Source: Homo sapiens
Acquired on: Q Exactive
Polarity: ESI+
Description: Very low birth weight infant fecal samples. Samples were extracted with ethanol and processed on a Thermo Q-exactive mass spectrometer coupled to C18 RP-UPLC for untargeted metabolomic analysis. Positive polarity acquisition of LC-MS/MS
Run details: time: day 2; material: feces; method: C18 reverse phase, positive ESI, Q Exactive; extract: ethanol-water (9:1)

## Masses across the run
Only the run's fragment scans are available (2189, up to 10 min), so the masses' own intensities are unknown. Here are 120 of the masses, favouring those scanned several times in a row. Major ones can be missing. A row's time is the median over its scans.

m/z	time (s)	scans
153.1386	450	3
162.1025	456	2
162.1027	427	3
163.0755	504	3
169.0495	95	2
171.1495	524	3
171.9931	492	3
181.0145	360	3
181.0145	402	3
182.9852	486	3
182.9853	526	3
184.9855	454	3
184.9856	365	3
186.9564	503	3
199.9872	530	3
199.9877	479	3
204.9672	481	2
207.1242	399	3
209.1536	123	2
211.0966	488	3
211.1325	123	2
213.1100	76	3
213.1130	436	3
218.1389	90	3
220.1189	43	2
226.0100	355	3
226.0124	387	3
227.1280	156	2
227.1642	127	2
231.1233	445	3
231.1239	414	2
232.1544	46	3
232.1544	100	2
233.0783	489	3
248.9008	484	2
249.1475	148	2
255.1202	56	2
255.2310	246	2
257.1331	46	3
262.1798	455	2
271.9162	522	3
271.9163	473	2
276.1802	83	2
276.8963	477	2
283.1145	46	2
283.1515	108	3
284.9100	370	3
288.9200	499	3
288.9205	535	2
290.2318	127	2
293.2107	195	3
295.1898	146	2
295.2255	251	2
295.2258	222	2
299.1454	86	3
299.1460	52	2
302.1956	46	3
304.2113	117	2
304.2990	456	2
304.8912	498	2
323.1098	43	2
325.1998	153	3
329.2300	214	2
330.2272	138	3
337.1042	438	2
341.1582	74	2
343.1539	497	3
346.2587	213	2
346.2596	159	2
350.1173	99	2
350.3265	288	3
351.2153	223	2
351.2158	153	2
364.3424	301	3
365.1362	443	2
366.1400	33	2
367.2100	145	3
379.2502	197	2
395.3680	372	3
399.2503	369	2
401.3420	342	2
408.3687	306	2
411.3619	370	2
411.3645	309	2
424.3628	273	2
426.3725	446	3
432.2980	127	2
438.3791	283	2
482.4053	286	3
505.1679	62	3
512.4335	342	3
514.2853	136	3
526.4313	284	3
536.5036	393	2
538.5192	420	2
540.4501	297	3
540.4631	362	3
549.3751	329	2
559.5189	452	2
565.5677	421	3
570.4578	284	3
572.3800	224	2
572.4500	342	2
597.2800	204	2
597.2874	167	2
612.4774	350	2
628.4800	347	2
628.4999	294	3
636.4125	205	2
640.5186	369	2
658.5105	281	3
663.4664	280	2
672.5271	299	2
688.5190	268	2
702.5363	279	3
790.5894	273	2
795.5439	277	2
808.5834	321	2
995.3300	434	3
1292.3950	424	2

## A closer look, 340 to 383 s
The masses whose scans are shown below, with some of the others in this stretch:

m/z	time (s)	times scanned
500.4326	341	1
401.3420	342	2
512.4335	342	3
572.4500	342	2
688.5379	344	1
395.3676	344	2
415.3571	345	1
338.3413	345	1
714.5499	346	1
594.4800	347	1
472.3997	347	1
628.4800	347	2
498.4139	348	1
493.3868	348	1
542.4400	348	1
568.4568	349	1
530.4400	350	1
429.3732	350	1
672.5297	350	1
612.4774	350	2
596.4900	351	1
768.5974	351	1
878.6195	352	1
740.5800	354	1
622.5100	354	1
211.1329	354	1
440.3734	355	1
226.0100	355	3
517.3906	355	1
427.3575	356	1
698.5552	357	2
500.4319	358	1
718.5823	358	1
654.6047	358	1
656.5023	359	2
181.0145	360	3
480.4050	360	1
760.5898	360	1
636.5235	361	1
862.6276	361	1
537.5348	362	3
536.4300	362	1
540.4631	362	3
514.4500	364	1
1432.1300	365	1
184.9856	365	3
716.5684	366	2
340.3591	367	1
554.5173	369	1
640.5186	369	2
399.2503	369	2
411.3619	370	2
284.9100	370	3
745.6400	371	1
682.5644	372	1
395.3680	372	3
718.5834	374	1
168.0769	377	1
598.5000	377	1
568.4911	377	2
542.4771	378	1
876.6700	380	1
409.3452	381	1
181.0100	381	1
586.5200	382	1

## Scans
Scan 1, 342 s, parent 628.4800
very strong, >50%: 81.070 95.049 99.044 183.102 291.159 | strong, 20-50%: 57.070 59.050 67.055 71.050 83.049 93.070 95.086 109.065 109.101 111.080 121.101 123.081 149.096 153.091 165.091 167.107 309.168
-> Tentative composition C35H66NO8+.
Annotated peaks: 57.070: C4H9+; 59.050: C3H7O+; 67.055: C5H7+; 71.050: C4H7O+; 81.070: C6H9+; 83.049: C5H7O+; 93.070: C7H9+; 95.049: C6H7O+; 95.086: C7H11+; 99.044: C5H7O2+; 109.065: C7H9O+; 109.101: C8H13+; 111.080: C7H11O+; 123.081: C8H11O+; 149.096: C10H13O+; 153.091: C9H13O2+; 165.091: C10H13O2+; 167.107: C10H15O2+; 183.102: C10H15O3+; 291.159: C17H23O4+; 309.168: C17H25O5+

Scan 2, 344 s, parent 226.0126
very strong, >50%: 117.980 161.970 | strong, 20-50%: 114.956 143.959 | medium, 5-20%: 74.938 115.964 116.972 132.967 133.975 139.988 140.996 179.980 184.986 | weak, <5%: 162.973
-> Likely inorganic or metal-containing ion.

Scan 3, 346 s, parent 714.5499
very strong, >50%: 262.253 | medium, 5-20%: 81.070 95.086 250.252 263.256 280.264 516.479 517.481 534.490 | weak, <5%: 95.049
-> Tentatively the lipid HexCer 34:2;O3 (C40H75NO9, [M+H]+).
Annotated peaks: 81.070: C6H9+; 95.049: C6H7O+; 95.086: C7H11+; 250.252: C17H32N+; 262.253: C18H32N+; 280.264: C18H34NO+; 516.479: C34H62NO2+; 517.481: C31H65O5+; 534.490: C34H64NO3+

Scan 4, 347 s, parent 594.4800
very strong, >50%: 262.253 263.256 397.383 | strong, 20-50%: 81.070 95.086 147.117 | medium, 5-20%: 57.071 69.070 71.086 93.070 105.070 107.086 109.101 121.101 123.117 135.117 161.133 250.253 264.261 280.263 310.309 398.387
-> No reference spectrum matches. No formula scored well. Small ions: 161.133 C12H17+, 147.117 C11H15+, 135.117 C10H15+, 123.117 C9H15+, 109.101 C8H13+, 107.086 C8H11+, 105.070 C8H9+, 95.086 C7H11+, 93.070 C7H9+, 81.070 C6H9+, 71.086 C5H11+, 69.070 C5H9+, 57.071 C4H9+.

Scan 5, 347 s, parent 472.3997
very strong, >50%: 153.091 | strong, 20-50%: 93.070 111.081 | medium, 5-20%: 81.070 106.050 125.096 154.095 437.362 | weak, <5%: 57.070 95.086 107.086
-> Likely formula C27H50O5 ([M+NH4]+, ion C27H54NO5+).
Annotated peaks: 57.070: C4H9+; 81.070: C6H9+; 93.070: C7H9+; 95.086: C7H11+; 107.086: C8H11+; 111.081: C7H11O+; 125.096: C8H13O+; 153.091: C9H13O2+; 437.362: C27H49O4+

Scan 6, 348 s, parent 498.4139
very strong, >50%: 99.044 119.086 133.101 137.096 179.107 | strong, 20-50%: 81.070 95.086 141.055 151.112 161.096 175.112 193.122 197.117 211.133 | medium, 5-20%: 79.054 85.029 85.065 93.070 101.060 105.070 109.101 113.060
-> Tentative composition C29H56NO5+. This ion alone may not settle the call.
Annotated peaks: 79.054: C6H7+; 81.070: C6H9+; 85.029: C4H5O2+; 85.065: C5H9O+; 93.070: C7H9+; 95.086: C7H11+; 99.044: C5H7O2+; 101.060: C5H9O2+; 105.070: C8H9+; 109.101: C8H13+; 113.060: C6H9O2+; 119.086: C9H11+; 133.101: C10H13+; 137.096: C9H13O+; 141.055: C7H9O3+; 151.112: C10H15O+; 161.096: C11H13O+; 175.112: C12H15O+; 179.107: C11H15O2+; 193.122: C12H17O2+; 197.117: C11H17O3+; 211.133: C12H19O3+

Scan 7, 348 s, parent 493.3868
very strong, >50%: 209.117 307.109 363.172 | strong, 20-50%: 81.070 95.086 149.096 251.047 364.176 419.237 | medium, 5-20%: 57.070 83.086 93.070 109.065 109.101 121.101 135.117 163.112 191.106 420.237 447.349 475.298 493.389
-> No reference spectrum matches. No formula scored well. Small ions: 135.117 C10H15+, 109.101 C8H13+, 95.086 C7H11+, 93.070 C7H9+, 83.086 C6H11+, 81.070 C6H9+, 57.070 C4H9+.

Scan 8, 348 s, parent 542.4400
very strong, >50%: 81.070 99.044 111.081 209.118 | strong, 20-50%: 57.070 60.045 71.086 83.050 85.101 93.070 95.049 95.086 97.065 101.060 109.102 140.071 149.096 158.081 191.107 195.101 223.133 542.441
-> Tentative composition C31H60NO6+. A better scan would help confirm this.
Annotated peaks: 57.070: C4H9+; 71.086: C5H11+; 81.070: C6H9+; 83.050: C5H7O+; 85.101: C6H13+; 93.070: C7H9+; 95.049: C6H7O+; 95.086: C7H11+; 97.065: C6H9O+; 99.044: C5H7O2+; 101.060: C5H9O2+; 109.102: C8H13+; 111.081: C7H11O+; 149.096: C10H13O+; 158.081: C7H12NO3+; 191.107: C12H15O2+; 195.101: C11H15O3+; 209.118: C12H17O3+; 223.133: C13H19O3+; 542.441: precursor

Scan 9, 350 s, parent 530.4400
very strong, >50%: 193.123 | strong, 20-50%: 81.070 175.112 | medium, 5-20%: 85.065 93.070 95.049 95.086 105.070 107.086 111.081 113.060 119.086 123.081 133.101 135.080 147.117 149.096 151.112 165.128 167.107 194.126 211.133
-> Likely formula C30H56O6 ([M+NH4]+, ion C30H60NO6+).
Annotated peaks: 81.070: C6H9+; 85.065: C5H9O+; 93.070: C7H9+; 95.049: C6H7O+; 95.086: C7H11+; 105.070: C8H9+; 107.086: C8H11+; 111.081: C7H11O+; 113.060: C6H9O2+; 119.086: C9H11+; 123.081: C8H11O+; 133.101: C10H13+; 135.080: C9H11O+; 147.117: C11H15+; 149.096: C10H13O+; 151.112: C10H15O+; 165.128: C11H17O+; 167.107: C10H15O2+; 175.112: C12H15O+; 193.123: C12H17O2+; 211.133: C12H19O3+

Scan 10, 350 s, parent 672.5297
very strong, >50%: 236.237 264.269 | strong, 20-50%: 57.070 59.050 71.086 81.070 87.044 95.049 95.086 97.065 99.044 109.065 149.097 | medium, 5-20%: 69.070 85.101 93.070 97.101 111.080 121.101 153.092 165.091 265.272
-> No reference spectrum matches. Formula candidates: C38H75NO6P+, score 0.30. Small ions: 149.097 C10H13O+, 97.101 C7H13+, 95.086 C7H11+, 93.070 C7H9+, 87.044 C4H7O2+, 85.101 C6H13+, 81.070 C6H9+, 71.086 C5H11+, 69.070 C5H9+, 59.050 C3H7O+, 57.070 C4H9+.

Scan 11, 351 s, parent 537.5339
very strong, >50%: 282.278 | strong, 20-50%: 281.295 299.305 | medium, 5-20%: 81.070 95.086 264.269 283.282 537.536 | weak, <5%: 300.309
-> Tentatively N-[2-(hexadecanoylamino)ethyl]hexadecanamide, CCCCCCCCCCCCCCCC(=O)NCCNC(=O)CCCCCCCCCCCCCCC or a related isomer (C34H68N2O2, [M+H]+). Class: Fatty Acyls.
Annotated peaks: 81.070: C6H9+; 95.086: C7H11+; 264.269: C18H34N+; 281.295: C18H37N2+; 282.278: C18H36NO+; 299.305: C18H39N2O+; 537.536: precursor

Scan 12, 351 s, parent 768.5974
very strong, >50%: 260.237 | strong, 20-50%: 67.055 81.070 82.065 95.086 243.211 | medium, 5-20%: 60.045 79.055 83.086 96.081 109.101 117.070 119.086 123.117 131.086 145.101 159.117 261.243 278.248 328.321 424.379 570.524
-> Tentatively the lipid HexCer 38:3;O3 (C44H81NO9, [M+H]+).
Annotated peaks: 60.045: C2H6NO+; 67.055: C5H7+; 79.055: C6H7+; 81.070: C6H9+; 82.065: C5H8N+; 83.086: C6H11+; 95.086: C7H11+; 96.081: C6H10N+; 109.101: C8H13+; 117.070: C9H9+; 119.086: C9H11+; 123.117: C9H15+; 131.086: C10H11+; 145.101: C11H13+; 159.117: C12H15+; 243.211: C18H27+; 260.237: C18H30N+; 278.248: C18H32NO+; 328.321: C20H42NO2+; 424.379: C26H50NO3+; 570.524: C38H68NO2+

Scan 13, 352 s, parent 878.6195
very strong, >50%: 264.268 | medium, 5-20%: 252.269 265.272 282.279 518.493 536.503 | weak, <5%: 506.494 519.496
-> Tentatively the lipid Hex2Cer 34:1;O3 (C46H87NO14, [M+H]+).
Annotated peaks: 252.269: C17H34N+; 264.268: C18H34N+; 282.279: C18H36NO+; 506.494: C33H64NO2+; 518.493: C34H64NO2+; 536.503: C34H66NO3+

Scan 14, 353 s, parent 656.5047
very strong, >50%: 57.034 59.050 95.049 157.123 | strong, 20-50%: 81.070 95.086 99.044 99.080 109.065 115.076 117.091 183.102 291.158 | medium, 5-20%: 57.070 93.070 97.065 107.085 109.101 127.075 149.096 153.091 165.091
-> Tentative composition C37H70NO8+. A better scan would help confirm this.
Annotated peaks: 57.034: C3H5O+; 57.070: C4H9+; 59.050: C3H7O+; 81.070: C6H9+; 93.070: C7H9+; 95.049: C6H7O+; 95.086: C7H11+; 97.065: C6H9O+; 99.044: C5H7O2+; 99.080: C6H11O+; 107.085: C8H11+; 109.065: C7H9O+; 109.101: C8H13+; 115.076: C6H11O2+; 117.091: C6H13O2+; 127.075: C7H11O2+; 149.096: C10H13O+; 153.091: C9H13O2+; 157.123: C9H17O2+; 165.091: C10H13O2+; 183.102: C10H15O3+; 291.158: C17H23O4+

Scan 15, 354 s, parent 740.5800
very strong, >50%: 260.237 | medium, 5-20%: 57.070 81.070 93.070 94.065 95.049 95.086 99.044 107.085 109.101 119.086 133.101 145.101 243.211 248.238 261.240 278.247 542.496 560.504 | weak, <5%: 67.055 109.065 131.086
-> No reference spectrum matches. Formula candidates: C46H78NO6+, score 0.30. Small ions: 145.101 C11H13+, 133.101 C10H13+, 119.086 C9H11+, 109.101 C8H13+, 107.085 C8H11+, 95.086 C7H11+, 94.065 C6H8N+, 93.070 C7H9+, 81.070 C6H9+, 57.070 C4H9+.

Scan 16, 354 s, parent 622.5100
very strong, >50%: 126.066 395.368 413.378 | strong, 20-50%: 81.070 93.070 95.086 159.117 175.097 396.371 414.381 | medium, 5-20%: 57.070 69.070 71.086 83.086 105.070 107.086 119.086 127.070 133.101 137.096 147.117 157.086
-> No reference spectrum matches. No formula scored well. Small ions: 159.117 C12H15+, 157.086 C8H13O3+, 147.117 C11H15+, 133.101 C10H13+, 119.086 C9H11+, 107.086 C8H11+, 105.070 C8H9+, 95.086 C7H11+, 93.070 C7H9+, 83.086 C6H11+, 81.070 C6H9+, 71.086 C5H11+, 69.070 C5H9+, 57.070 C4H9+.

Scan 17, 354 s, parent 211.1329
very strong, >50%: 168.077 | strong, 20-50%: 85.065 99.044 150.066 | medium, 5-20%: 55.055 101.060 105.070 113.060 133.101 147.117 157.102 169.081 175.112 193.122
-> Likely formula C12H18O3 ([M+H]+, ion C12H19O3+).

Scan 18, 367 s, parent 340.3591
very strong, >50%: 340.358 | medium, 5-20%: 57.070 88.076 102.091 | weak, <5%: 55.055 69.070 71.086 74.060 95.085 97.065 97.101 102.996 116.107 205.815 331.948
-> Tentatively Docosanamide, CCCCCCCCCCCCCCCCCCCCCC(N)=O or a related isomer (C22H45NO, [M+H]+).
Annotated peaks: 55.055: C4H7+; 57.070: C4H9+; 69.070: C5H9+; 71.086: C5H11+; 74.060: C3H8NO+; 88.076: C4H10NO+; 95.085: C7H11+; 97.065: C6H9O+; 97.101: C7H13+; 102.091: C5H12NO+; 116.107: C6H14NO+; 340.358: precursor

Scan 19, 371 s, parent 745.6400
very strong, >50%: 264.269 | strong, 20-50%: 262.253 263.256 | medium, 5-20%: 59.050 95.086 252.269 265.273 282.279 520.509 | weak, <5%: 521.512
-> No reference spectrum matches. No formula scored well. Small ions: 95.086 C7H11+, 59.050 C3H7O+.

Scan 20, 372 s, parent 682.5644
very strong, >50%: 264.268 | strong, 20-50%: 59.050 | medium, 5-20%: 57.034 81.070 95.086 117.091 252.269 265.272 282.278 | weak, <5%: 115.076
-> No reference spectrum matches. Formula candidates: C40H76NO7+, score 0.33. Small ions: 117.091 C6H13O2+, 95.086 C7H11+, 81.070 C6H9+, 59.050 C3H7O+, 57.034 C3H5O+.

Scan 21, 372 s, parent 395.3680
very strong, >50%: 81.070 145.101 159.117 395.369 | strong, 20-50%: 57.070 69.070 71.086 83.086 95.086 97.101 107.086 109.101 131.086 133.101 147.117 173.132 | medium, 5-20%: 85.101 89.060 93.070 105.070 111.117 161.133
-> Likely formula C29H50O2 ([M+H-2H2O]+, ion C29H47+). Class: Steroids and steroid derivatives.
Annotated peaks: 57.070: C4H9+; 69.070: C5H9+; 71.086: C5H11+; 81.070: C6H9+; 83.086: C6H11+; 85.101: C6H13+; 93.070: C7H9+; 95.086: C7H11+; 97.101: C7H13+; 105.070: C8H9+; 107.086: C8H11+; 109.101: C8H13+; 111.117: C8H15+; 131.086: C10H11+; 133.101: C10H13+; 145.101: C11H13+; 147.117: C11H15+; 159.117: C12H15+; 161.133: C12H17+; 173.132: C13H17+; 395.369: precursor

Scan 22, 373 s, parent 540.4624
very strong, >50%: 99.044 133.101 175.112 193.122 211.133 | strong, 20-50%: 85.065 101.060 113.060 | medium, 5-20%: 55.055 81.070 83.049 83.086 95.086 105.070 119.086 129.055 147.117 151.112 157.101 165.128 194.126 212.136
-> Tentative composition C32H62NO5+.
Annotated peaks: 55.055: C4H7+; 81.070: C6H9+; 83.049: C5H7O+; 83.086: C6H11+; 85.065: C5H9O+; 95.086: C7H11+; 99.044: C5H7O2+; 101.060: C5H9O2+; 105.070: C8H9+; 113.060: C6H9O2+; 119.086: C9H11+; 129.055: C6H9O3+; 133.101: C10H13+; 147.117: C11H15+; 151.112: C10H15O+; 157.101: C12H13+; 165.128: C11H17O+; 175.112: C12H15O+; 193.122: C12H17O2+; 211.133: C12H19O3+

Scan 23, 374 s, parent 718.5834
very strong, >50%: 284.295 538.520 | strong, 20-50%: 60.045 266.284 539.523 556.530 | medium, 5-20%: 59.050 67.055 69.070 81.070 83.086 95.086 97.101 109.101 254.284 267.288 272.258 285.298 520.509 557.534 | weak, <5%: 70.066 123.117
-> Tentatively the lipid HexCer 34:0;O3 (C40H79NO9, [M+H]+).
Annotated peaks: 59.050: C3H7O+; 60.045: C2H6NO+; 67.055: C5H7+; 69.070: C5H9+; 70.066: C4H8N+; 81.070: C6H9+; 83.086: C6H11+; 95.086: C7H11+; 97.101: C7H13+; 109.101: C8H13+; 123.117: C9H15+; 254.284: C17H36N+; 266.284: C18H36N+; 272.258: C16H34NO2+; 284.295: C18H38NO+; 520.509: C34H66NO2+; 538.520: C34H68NO3+; 556.530: C34H70NO4+

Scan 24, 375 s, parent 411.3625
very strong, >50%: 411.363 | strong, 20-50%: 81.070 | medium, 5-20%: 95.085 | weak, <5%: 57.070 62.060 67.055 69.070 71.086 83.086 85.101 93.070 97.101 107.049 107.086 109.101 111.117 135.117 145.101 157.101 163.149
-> Likely formula C29H46O ([M+H]+, ion C29H47O+).
Annotated peaks: 57.070: C4H9+; 67.055: C5H7+; 69.070: C5H9+; 71.086: C5H11+; 81.070: C6H9+; 83.086: C6H11+; 85.101: C6H13+; 93.070: C7H9+; 95.085: C7H11+; 97.101: C7H13+; 107.049: C7H7O+; 107.086: C8H11+; 109.101: C8H13+; 111.117: C8H15+; 135.117: C10H15+; 145.101: C11H13+; 157.101: C12H13+; 163.149: C12H19+; 411.363: precursor
Ranked candidates: Stigmasta-3,5-dien-7-one, CCC(CCC(C)C1CCC2C3C(=O)C=C4C=CCCC4(C)C3CCC12C)C(C)C as [M+H]+ (0.32); CCC(CCC(C)C1CCC2C3C(=O)C=C4CC(O)CCC4(C)C3CCC12C)C(C)C as [M+H-H2O]+ (0.06); Stigmasta-4,6-dien-3-one, CCC(CCC(C)C1CCC2C3C=CC4=CC(=O)CCC4(C)C3CCC12C)C(C)C as [M+H]+ (0.04); other (0.58)

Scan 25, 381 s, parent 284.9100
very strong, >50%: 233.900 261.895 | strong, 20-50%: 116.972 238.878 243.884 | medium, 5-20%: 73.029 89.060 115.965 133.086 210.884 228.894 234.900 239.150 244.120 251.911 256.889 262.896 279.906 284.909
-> Likely inorganic or metal-containing ion.

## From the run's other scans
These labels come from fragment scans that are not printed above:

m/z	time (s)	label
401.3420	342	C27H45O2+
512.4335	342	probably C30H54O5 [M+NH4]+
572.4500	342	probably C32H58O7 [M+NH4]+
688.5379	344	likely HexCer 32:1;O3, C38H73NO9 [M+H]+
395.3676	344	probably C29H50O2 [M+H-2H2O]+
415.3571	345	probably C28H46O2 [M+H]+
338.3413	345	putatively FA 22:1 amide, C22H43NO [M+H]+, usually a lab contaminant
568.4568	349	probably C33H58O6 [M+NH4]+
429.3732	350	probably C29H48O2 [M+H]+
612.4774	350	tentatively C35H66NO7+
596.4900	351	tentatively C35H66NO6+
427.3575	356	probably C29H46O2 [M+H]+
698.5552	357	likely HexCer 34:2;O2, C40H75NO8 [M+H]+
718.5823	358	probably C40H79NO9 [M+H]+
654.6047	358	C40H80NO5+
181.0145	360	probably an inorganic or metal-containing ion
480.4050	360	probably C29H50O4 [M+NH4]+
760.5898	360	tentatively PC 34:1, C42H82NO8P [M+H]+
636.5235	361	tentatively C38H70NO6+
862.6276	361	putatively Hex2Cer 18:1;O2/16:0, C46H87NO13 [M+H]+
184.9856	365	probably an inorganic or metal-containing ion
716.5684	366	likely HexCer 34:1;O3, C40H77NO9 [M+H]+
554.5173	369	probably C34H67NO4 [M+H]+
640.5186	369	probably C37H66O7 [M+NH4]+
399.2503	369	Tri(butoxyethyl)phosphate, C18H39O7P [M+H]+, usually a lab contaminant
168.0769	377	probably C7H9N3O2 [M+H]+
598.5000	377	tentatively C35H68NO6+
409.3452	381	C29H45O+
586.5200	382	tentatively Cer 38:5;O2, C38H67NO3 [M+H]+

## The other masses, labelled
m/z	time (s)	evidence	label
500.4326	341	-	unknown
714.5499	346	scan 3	tentatively HexCer 34:2;O3, C40H75NO9 [M+H]+
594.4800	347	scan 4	unknown
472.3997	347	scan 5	probably C27H50O5 [M+NH4]+
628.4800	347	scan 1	tentatively C35H66NO8+
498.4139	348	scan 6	tentatively C29H56NO5+
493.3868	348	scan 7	unknown
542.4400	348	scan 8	tentatively C31H60NO6+
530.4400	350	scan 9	probably C30H56O6 [M+NH4]+
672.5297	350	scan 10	unknown
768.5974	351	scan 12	tentatively HexCer 38:3;O3, C44H81NO9 [M+H]+
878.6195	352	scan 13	tentatively Hex2Cer 34:1;O3, C46H87NO14 [M+H]+
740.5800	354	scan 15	unknown
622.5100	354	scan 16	unknown
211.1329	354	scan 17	probably C12H18O3 [M+H]+
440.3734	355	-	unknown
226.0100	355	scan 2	probably an inorganic or metal-containing ion
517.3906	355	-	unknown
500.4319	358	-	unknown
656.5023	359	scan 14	tentatively C37H70NO8+
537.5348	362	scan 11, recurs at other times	tentatively N-[2-(hexadecanoylamino)ethyl]hexadecanamide or an isomer, C34H68N2O2 [M+H]+, usually a lab contaminant (perhaps background, or a peak's tail)
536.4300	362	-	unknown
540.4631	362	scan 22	tentatively C32H62NO5+
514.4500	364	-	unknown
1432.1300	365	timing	probably [2M+H]+ of the molecule that gives 716.5684 (likely HexCer 34:1;O3)
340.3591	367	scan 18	tentatively Docosanamide or an isomer, C22H45NO [M+H]+, usually a lab contaminant
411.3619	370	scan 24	probably C29H46O [M+H]+
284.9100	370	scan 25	probably an inorganic or metal-containing ion
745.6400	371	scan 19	unknown
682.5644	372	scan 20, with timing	probably [M+H-2H2O]+ of the molecule that gives 718.5834 (tentatively HexCer 34:0;O3)
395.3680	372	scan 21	probably C29H50O2 [M+H-2H2O]+
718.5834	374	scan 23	tentatively HexCer 34:0;O3, C40H79NO9 [M+H]+
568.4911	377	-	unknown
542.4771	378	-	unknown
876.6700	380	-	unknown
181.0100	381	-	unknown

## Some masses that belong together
- At 366 s, 2 masses probably come from one molecule, likely HexCer 34:1;O3 (C40H77NO9): 716.5684 [M+H]+ and 1432.1300 [2M+H]+.
- At 374 s, 2 masses probably come from one molecule, tentatively HexCer 34:0;O3 (C40H79NO9): 718.5834 [M+H]+ and 682.5644 [M+H-2H2O]+.